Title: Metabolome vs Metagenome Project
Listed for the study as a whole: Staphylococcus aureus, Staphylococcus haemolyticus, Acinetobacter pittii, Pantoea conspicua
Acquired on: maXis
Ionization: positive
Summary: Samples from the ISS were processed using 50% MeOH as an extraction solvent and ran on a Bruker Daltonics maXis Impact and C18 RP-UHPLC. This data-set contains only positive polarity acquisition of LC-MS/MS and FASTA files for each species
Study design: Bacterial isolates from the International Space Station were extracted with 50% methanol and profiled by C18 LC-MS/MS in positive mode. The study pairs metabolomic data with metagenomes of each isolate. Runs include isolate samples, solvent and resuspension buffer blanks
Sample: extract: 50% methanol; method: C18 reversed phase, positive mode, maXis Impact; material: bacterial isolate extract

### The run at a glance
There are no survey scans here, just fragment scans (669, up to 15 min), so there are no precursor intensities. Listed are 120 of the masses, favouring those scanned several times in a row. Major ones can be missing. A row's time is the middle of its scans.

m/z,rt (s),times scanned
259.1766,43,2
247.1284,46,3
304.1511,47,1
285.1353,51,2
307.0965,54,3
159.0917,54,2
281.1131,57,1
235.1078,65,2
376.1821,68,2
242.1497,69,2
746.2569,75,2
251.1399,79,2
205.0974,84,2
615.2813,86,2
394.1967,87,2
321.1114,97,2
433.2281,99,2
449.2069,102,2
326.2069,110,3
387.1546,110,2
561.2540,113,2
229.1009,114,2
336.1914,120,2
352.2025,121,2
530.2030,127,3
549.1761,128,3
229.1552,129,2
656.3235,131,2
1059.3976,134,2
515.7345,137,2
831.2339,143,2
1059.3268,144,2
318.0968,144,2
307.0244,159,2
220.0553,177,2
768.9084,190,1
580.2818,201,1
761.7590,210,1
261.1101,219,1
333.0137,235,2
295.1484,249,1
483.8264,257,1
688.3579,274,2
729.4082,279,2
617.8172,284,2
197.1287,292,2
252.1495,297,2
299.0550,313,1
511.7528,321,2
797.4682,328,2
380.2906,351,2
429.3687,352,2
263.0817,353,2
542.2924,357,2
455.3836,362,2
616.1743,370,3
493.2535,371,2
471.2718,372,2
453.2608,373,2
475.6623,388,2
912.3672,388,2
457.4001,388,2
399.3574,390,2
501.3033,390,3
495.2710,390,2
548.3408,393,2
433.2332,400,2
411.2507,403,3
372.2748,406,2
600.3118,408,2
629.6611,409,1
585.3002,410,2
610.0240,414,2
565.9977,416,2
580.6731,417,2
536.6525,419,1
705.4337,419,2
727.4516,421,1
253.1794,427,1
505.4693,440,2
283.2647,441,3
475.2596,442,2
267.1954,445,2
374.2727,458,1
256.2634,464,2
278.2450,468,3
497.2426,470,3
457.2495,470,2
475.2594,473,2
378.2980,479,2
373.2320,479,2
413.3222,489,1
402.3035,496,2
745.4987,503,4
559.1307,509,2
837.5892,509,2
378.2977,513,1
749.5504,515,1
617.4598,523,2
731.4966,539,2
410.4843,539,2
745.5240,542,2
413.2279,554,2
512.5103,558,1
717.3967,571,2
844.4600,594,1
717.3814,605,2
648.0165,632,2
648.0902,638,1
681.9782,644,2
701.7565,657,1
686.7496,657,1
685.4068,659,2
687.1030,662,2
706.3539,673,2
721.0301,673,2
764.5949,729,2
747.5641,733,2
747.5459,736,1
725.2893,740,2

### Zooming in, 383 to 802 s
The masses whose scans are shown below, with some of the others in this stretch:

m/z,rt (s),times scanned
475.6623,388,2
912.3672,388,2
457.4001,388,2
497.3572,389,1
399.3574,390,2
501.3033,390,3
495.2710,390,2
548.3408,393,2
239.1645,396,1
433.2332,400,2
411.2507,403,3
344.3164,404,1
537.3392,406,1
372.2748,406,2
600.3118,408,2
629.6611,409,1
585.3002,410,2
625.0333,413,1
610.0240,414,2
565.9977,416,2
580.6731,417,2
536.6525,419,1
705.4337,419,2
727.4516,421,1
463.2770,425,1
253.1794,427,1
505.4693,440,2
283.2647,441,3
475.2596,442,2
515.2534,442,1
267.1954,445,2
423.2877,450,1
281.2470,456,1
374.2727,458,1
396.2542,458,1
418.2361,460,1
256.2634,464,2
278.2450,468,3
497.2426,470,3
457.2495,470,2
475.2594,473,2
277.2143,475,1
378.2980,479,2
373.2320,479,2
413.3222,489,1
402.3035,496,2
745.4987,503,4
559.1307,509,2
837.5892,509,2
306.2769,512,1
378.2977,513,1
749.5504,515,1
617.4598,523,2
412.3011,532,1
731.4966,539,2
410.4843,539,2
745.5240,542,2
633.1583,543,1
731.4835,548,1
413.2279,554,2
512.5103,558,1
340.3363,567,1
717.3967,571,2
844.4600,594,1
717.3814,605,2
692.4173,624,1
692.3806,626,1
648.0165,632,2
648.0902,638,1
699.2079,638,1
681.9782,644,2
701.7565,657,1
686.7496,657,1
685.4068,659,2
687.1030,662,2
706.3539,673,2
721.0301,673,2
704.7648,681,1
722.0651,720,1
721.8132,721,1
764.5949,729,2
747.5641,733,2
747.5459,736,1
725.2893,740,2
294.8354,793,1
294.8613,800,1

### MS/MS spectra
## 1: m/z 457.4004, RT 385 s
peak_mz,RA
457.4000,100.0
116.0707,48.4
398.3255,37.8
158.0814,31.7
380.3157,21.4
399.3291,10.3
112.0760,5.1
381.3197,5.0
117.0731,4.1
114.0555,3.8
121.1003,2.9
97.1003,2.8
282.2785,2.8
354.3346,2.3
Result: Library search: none. Candidate ion formulas, none certain: C26H53N2O4+, score 0.78. The first would be C26H52N2O4 as [M+H]+. If C26H53N2O4+: fragments: 398.3255 C23H44NO4+, 380.3157 C23H42NO3+, 354.3346 C22H44NO2+, 282.2785 C18H36NO+, 158.0814 C7H12NO3+, 121.1003 C9H13+, 116.0707 C5H10NO2+, 114.0555 C5H8NO2+, 112.0760 C6H10NO+, 97.1003 C7H13+. Precursor loses C3H9N to 398.3255.

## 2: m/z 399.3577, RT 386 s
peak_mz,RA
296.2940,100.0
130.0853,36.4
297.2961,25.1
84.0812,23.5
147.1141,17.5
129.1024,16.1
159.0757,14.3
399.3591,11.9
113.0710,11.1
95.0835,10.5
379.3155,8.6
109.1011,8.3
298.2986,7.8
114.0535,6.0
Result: Likely formula C23H46N2O3 ([M+H]+, ion C23H47N2O3+). Confidence 0.96.
Chance of each structure for C23H46N2O3 [M+H]+: pendecamaine, CCCCCCCCCCCCCCCC(=O)NCCC[N+](C)(C)CC(=O)[O-]: 20% | Lys-C17:0, CCCCCCCCCCCCCCCCC(=O)NC(CCCCN)C(=O)O (in silico): 5% | not listed: 75%
Annotated peaks: m/z 84.0812 C5H10N+ | m/z 109.1011 C8H13+ | m/z 113.0710 C5H9N2O+ | m/z 129.1024 C6H13N2O+ | m/z 130.0853 C6H12NO2+ | m/z 159.0757 C6H11N2O3+ | m/z 296.2940 C19H38NO+ | m/z 399.3591 precursor

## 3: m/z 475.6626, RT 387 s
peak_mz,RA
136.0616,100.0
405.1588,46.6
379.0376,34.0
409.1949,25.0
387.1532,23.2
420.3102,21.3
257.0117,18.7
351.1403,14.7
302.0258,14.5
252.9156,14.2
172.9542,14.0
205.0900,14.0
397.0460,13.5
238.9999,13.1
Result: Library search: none. No formula scored well.

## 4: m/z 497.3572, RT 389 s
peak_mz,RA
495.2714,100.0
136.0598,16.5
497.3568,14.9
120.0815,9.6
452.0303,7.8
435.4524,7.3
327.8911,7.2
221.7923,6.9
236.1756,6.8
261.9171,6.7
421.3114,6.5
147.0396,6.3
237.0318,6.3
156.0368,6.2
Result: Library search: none. No formula scored well. Low-mass fragments fit 120.0815 C8H10N+.

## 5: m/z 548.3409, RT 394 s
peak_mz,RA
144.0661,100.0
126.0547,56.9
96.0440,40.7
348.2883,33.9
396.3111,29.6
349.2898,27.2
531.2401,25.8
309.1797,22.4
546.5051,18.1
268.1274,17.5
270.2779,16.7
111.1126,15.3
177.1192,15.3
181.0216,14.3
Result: Ion formula probably C27H50NO10+. This scan alone may not settle the call. Confidence 0.88.
Annotated peaks: m/z 96.0440 C5H6NO+ | m/z 126.0547 C6H8NO2+ | m/z 144.0661 C6H10NO3+ | m/z 270.2779 C17H36NO+ | m/z 348.2883 C22H38NO2+ | m/z 349.2898 C26H37+ | m/z 396.3111 C23H42NO4+

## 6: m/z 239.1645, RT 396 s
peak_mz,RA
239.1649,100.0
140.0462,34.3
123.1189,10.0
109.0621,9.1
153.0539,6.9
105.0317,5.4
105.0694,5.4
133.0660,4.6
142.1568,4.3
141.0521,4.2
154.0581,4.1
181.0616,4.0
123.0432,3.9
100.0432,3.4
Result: Ion formula C14H23O3+; adduct and structure open. Confidence 0.90.
Annotated peaks: m/z 105.0694 C8H9+ | m/z 123.0432 C7H7O2+ | m/z 140.0462 C7H8O3+• | m/z 153.0539 C8H9O3+ (C6H14 lost) | m/z 239.1649 precursor

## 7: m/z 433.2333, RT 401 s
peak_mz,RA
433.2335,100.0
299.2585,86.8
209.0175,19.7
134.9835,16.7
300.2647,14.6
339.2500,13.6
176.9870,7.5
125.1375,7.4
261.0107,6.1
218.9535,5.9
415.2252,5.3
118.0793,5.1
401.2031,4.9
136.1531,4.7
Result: Likely formula C19H39O7P ([M+Na]+, ion C19H39NaO7P+). Confidence 0.86. Class: Glycerophospholipids. Another ion of the same compound would help confirm this.
Annotated peaks: m/z 134.9835 C3H4O4P+ | m/z 209.0175 C4H11NaO6P+ | m/z 299.2585 C18H35O3+ | m/z 339.2500 C18H36NaO4+ (CH3O3P lost) | m/z 433.2335 precursor

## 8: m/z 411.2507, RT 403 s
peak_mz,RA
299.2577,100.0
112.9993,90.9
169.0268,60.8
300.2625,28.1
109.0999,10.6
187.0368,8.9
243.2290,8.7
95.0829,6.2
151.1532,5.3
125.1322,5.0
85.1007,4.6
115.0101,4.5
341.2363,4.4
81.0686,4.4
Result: Comes out with scan 7, and together they fit one molecule, C19H39O7P, as [M+Na]+ there and [M+H]+ here. That would make the ion C19H40O7P+.
Chance of each structure for C19H39O7P [M+H]+: CCCCCCCCCCCCCCC(=O)OCC(O)COP(=O)(O)OC (in silico): 12% | CCC(C)CCCCCCCCCCC(=O)OCC(O)COP(=O)(O)OC (in silico): 3% | not listed: 85%
Annotated peaks: m/z 85.1007 C6H13+ | m/z 112.9993 CH6O4P+ | m/z 125.1322 C9H17+ | m/z 169.0268 C4H10O5P+ | m/z 187.0368 C4H12O6P+ | m/z 299.2577 C18H35O3+

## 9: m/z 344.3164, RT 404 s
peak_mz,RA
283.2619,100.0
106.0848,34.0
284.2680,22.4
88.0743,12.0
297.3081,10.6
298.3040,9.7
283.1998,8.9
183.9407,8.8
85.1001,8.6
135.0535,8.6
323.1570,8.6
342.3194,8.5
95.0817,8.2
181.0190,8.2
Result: Ion formula C20H42NO3+; adduct and structure open. Confidence 0.99. Class: Fatty Acyls.
Annotated peaks: m/z 283.2619 C18H35O2+ (C2H7NO lost)

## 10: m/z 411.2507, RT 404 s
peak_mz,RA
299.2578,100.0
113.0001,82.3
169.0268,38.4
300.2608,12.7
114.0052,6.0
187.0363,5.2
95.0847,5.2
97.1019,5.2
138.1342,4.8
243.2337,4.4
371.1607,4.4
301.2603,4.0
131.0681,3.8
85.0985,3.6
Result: Appears at about the same time as scan 7, and the two masses fit one molecule, C19H39O7P, as [M+Na]+ there and [M+H]+ here. The ion is then C19H40O7P+.
Chance of each structure for C19H39O7P [M+H]+: CCCCCCCCCCCCCCC(=O)OCC(O)COP(=O)(O)OC (in silico): 12% | CCC(C)CCCCCCCCCCC(=O)OCC(O)COP(=O)(O)OC (in silico): 3% | not listed: 85%
Annotated peaks: m/z 95.0847 C7H11+ | m/z 97.1019 C7H13+ | m/z 113.0001 CH6O4P+ | m/z 169.0268 C4H10O5P+ | m/z 187.0363 C4H12O6P+ | m/z 299.2578 C18H35O3+

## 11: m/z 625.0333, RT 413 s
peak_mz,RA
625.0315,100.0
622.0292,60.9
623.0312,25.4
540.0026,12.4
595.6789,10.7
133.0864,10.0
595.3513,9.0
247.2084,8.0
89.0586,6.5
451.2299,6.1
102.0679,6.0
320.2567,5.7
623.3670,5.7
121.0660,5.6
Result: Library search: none. No formula scored well. Low-mass fragments fit 133.0864 C6H13O3+, 89.0586 C4H9O2+. Possible markers: 133.0864 (polyethylene glycol unit).

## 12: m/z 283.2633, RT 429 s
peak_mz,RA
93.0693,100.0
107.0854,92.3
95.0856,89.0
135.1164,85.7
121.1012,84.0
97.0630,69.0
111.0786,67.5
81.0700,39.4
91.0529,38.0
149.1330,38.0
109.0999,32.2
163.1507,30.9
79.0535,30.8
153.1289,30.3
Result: Likely formula C18H34O2 ([M+H]+, ion C18H35O2+). Confidence 0.85. Class: Fatty Acyls.
Annotated peaks: m/z 79.0535 C6H7+ | m/z 81.0700 C6H9+ | m/z 93.0693 C7H9+ | m/z 95.0856 C7H11+ | m/z 107.0854 C8H11+ | m/z 121.1012 C9H13+ | m/z 135.1164 C10H15+ | m/z 149.1330 C11H17+

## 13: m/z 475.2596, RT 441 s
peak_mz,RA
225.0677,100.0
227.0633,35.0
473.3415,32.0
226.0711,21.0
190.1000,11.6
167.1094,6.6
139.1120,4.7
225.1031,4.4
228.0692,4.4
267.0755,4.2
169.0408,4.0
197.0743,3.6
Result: Ion formula probably C28H40ClO4+. Confidence 0.51.
Annotated peaks: m/z 139.1120 C9H15O+ | m/z 169.0408 C9H10ClO+ | m/z 225.0677 C12H14ClO2+ | m/z 225.1031 C13H18ClO+ | m/z 227.0633 C15H12Cl+

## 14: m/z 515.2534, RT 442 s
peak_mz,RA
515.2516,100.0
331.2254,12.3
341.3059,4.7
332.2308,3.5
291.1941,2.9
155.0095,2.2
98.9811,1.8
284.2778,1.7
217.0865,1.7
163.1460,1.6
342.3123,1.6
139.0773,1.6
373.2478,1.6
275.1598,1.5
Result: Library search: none. No formula scored well.

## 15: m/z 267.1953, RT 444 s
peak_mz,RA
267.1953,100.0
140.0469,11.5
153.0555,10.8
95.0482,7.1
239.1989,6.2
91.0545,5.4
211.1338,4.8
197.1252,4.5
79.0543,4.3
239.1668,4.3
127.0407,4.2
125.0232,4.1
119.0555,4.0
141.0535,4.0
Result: Ion formula probably C16H27O3+.

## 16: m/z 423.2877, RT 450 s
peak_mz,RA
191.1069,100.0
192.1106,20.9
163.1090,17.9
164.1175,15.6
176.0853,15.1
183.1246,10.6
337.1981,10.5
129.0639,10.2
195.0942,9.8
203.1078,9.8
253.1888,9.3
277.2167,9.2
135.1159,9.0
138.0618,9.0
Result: Ion formula probably C28H39O3+. This scan alone may not settle the call.

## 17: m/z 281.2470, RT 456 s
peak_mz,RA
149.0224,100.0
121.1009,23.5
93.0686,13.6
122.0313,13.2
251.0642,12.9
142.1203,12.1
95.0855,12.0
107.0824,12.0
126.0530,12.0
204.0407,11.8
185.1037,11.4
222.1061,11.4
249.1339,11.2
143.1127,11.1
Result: Ion formula probably C18H33O2+. Much of the strong signal is not assigned to this ion.

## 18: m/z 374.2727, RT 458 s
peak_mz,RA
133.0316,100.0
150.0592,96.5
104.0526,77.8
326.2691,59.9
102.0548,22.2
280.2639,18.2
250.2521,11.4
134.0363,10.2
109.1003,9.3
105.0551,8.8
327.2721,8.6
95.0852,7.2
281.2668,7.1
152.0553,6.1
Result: Likely formula C20H39NO3S ([M+H]+, ion C20H40NO3S+). Confidence 0.99. Class: Carboxylic acids and derivatives.
Annotated peaks: m/z 95.0852 C7H11+ | m/z 102.0548 C4H8NO2+ | m/z 104.0526 C4H10NS+ | m/z 109.1003 C8H13+ | m/z 133.0316 C5H9O2S+ | m/z 250.2521 C17H32N+ | m/z 280.2639 C18H34NO+ (C2H6O2S lost) | m/z 326.2691 C19H36NO3+ (CH4S lost)

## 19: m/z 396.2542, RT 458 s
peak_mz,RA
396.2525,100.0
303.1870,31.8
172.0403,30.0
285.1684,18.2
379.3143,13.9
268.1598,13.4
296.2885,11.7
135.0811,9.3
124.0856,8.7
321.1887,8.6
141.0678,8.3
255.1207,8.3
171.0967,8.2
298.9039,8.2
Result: Elutes with scan 18, and the two masses fit one molecule, C20H39NO3S, as [M+H]+ there and [M+Na]+ here. Going by this scan only: Ion formula probably C25H34NO3+. This scan alone may not settle the call.

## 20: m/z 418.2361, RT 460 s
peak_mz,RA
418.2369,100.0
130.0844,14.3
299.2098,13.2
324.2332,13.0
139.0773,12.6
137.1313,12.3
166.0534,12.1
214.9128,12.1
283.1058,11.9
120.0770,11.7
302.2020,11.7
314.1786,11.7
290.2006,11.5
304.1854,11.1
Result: Elutes with scan 18, and together they fit one molecule, C20H39NO3S, as [M+H]+ there and [M+2Na-H]+ here. Going by this scan only: Ion formula probably C25H33NNaO3+. Another ion of the same compound would help confirm this.

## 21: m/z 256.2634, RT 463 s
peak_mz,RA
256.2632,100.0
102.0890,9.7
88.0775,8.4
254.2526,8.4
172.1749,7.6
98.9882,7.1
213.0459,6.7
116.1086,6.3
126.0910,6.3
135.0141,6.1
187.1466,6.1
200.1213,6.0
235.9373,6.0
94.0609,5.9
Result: Ion formula probably C16H34NO+. This scan alone may not settle the call.

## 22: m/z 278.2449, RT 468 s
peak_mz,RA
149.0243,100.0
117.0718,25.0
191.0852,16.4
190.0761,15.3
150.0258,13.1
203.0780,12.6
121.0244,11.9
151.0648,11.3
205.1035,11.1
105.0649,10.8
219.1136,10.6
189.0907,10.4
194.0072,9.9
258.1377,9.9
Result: Ion formula probably C16H33NNaO+. Another ion of the same compound would help confirm this. Much of the strong signal is not assigned to this ion.

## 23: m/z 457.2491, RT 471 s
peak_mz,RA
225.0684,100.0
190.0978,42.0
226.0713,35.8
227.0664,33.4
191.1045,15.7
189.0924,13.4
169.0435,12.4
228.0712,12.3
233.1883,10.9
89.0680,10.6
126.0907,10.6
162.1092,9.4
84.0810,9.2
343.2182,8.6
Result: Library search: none. No formula scored well. Low-mass fragments fit 84.0810 C5H10N+.

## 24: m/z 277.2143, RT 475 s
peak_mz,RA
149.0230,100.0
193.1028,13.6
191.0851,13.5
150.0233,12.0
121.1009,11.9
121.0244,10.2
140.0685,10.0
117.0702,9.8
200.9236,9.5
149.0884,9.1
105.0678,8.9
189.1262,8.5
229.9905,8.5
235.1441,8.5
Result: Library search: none. No formula scored well. Low-mass fragments fit 121.1009 C9H13+.

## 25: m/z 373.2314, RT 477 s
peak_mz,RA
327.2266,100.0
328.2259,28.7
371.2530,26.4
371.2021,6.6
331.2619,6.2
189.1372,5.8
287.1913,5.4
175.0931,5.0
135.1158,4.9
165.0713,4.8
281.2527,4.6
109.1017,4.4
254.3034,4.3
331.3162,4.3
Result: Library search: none. Candidate ion formulas, none certain: C18H33N2O6+, score 0.11. Precursor loses CH2O2 to 327.2266.

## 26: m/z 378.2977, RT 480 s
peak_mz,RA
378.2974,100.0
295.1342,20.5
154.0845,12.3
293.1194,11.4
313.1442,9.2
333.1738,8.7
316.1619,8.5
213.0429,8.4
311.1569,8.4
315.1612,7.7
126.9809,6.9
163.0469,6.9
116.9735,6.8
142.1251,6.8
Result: Ion formula C21H41NNaO3+; adduct and structure open. Another ion of the same compound would help confirm this.

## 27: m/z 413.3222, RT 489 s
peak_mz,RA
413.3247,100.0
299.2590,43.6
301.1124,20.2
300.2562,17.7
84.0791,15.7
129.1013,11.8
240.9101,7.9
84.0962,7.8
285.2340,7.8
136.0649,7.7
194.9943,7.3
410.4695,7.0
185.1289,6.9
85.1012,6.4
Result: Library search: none. No formula scored well. Low-mass fragments fit 85.1012 C6H13+.

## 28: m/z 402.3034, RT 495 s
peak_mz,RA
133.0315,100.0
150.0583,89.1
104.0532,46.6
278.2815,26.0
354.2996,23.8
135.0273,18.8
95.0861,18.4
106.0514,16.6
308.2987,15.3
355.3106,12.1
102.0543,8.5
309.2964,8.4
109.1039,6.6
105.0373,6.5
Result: Likely formula C22H43NO3S ([M+H]+, ion C22H44NO3S+). Confidence 0.94. Class: Carboxylic acids and derivatives.
Annotated peaks: m/z 95.0861 C7H11+ | m/z 102.0543 C4H8NO2+ | m/z 104.0532 C4H10NS+ | m/z 105.0373 C4H9OS+ | m/z 133.0315 C5H9O2S+ | m/z 150.0583 C5H12NO2S+ | m/z 354.2996 C21H40NO3+ (CH4S lost)

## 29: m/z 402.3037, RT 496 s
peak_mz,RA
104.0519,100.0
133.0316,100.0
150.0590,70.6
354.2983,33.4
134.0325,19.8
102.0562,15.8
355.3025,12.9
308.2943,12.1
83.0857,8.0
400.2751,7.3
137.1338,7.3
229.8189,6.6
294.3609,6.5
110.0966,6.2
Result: Likely formula C22H43NO3S ([M+H]+, ion C22H44NO3S+). Confidence 0.95.
Annotated peaks: m/z 83.0857 C6H11+ | m/z 104.0519 C4H10NS+ | m/z 110.0966 C7H12N+ | m/z 133.0316 C5H9O2S+ | m/z 150.0590 C5H12NO2S+ | m/z 308.2943 C20H38NO+ (C2H6O2S lost) | m/z 354.2983 C21H40NO3+ (CH4S lost)

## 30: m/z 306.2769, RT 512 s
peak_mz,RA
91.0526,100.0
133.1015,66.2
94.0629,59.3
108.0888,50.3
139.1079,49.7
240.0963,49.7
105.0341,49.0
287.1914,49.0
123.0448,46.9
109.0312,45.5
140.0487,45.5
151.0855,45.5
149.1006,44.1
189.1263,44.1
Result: Ion formula C18H37NNaO+; adduct and structure open. Another ion of the same compound would help confirm this. Much of the strong signal is not assigned to this ion.

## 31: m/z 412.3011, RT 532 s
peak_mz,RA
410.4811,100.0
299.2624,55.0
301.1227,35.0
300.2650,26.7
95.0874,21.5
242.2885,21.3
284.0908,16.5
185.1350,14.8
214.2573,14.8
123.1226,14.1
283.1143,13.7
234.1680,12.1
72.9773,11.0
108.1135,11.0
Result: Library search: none. No formula scored well.

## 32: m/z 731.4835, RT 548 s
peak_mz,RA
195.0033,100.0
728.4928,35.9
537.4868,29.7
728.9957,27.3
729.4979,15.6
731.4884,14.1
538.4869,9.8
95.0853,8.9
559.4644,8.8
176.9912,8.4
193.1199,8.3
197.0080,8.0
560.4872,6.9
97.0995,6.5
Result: Ion formula probably C37H73NaO10P+.
Annotated peaks: m/z 95.0853 C7H11+ | m/z 176.9912 C3H7NaO5P+ | m/z 193.1199 C10H18NaO2+ | m/z 195.0033 C3H9NaO6P+ | m/z 731.4884 precursor

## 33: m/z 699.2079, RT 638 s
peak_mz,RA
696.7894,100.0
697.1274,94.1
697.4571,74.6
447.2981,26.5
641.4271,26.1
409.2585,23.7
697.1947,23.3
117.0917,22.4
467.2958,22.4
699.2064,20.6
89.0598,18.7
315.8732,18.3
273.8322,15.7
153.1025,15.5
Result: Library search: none. No formula scored well. Low-mass fragments fit 153.1025 C8H13N2O+, 117.0917 C6H13O2+, 89.0598 C4H9O2+. Possible markers: 89.0598 (polyethylene glycol unit).

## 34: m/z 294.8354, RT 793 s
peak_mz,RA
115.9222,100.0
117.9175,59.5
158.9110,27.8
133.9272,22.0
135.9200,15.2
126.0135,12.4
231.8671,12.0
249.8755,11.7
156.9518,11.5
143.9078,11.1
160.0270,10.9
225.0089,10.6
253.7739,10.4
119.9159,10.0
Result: Reads as inorganic or metal-containing ion. Confidence 0.65.

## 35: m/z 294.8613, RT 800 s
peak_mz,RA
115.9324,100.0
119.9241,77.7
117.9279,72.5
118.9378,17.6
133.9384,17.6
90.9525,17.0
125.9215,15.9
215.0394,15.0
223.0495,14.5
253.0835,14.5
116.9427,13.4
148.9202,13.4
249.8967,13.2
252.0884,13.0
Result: Reads as inorganic or metal-containing ion. Confidence 0.65.

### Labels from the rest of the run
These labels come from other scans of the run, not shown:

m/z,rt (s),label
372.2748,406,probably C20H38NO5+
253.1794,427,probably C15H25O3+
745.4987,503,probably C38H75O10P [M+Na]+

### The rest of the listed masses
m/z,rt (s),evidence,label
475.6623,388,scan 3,unknown
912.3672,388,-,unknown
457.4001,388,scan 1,unknown
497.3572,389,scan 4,unknown
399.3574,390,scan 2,probably C23H46N2O3 [M+H]+
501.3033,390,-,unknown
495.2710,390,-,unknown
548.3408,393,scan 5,tentatively C27H50NO10+
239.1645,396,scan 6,C14H23O3+
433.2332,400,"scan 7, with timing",probably [M+Na]+ of the molecule that gives 411.2507 (C19H39O7P)
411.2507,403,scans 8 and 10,probably C19H39O7P [M+H]+
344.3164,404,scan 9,C20H42NO3+
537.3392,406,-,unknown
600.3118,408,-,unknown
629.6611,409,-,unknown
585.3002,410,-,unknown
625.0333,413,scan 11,unknown
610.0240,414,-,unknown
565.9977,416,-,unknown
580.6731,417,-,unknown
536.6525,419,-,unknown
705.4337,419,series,"probably a PEG-type polymer or detergent, in a series with steps of C2H4O"
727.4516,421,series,"probably a PEG-type polymer or detergent, in a series with steps of C2H4O"
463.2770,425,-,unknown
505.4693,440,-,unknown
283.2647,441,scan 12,probably C18H34O2 [M+H]+
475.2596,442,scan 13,tentatively C28H40ClO4+
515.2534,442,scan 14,unknown
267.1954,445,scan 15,tentatively C16H27O3+
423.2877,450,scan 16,tentatively C28H39O3+
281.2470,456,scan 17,tentatively C18H33O2+ (the spectrum may be mixed)
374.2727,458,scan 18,probably C20H39NO3S [M+H]+
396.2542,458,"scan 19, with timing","tentatively C25H34NO3+, though it may just be [M+Na]+ of the molecule that gives 374.2727 (C20H39NO3S)"
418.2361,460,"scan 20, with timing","tentatively C25H33NNaO3+, though it may just be [M+2Na-H]+ of the molecule that gives 374.2727 (C20H39NO3S)"
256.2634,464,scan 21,tentatively C16H34NO+
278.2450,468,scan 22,tentatively C16H33NNaO+ (the spectrum may be mixed)
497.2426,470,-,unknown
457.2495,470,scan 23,unknown
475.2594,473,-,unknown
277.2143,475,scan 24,unknown
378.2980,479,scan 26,probably C21H41NNaO3+
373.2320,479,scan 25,unknown
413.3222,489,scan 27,unknown
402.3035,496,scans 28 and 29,probably C22H43NO3S [M+H]+
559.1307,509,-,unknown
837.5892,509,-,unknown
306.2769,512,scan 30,probably C18H37NNaO+ (the spectrum may be mixed)
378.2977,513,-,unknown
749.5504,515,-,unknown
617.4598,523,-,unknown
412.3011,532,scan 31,unknown
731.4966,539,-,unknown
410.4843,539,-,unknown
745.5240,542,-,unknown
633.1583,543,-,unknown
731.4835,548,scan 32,tentatively C37H73NaO10P+
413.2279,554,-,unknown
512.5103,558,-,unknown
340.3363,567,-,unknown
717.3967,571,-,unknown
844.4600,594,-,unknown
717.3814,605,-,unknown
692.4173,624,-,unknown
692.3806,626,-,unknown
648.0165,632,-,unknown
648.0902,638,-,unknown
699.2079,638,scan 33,unknown
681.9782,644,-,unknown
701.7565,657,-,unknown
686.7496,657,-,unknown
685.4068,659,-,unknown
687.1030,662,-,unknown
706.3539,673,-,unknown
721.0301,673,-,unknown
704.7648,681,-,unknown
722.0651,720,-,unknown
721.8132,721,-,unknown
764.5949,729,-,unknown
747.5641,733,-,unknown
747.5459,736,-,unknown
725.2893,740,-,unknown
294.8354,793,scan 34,probably an inorganic or metal-containing ion
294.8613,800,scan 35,probably an inorganic or metal-containing ion

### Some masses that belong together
- At 403 s, 2 masses probably come from one molecule, C19H39O7P: 411.2507 [M+H]+ and 433.2332 [M+Na]+.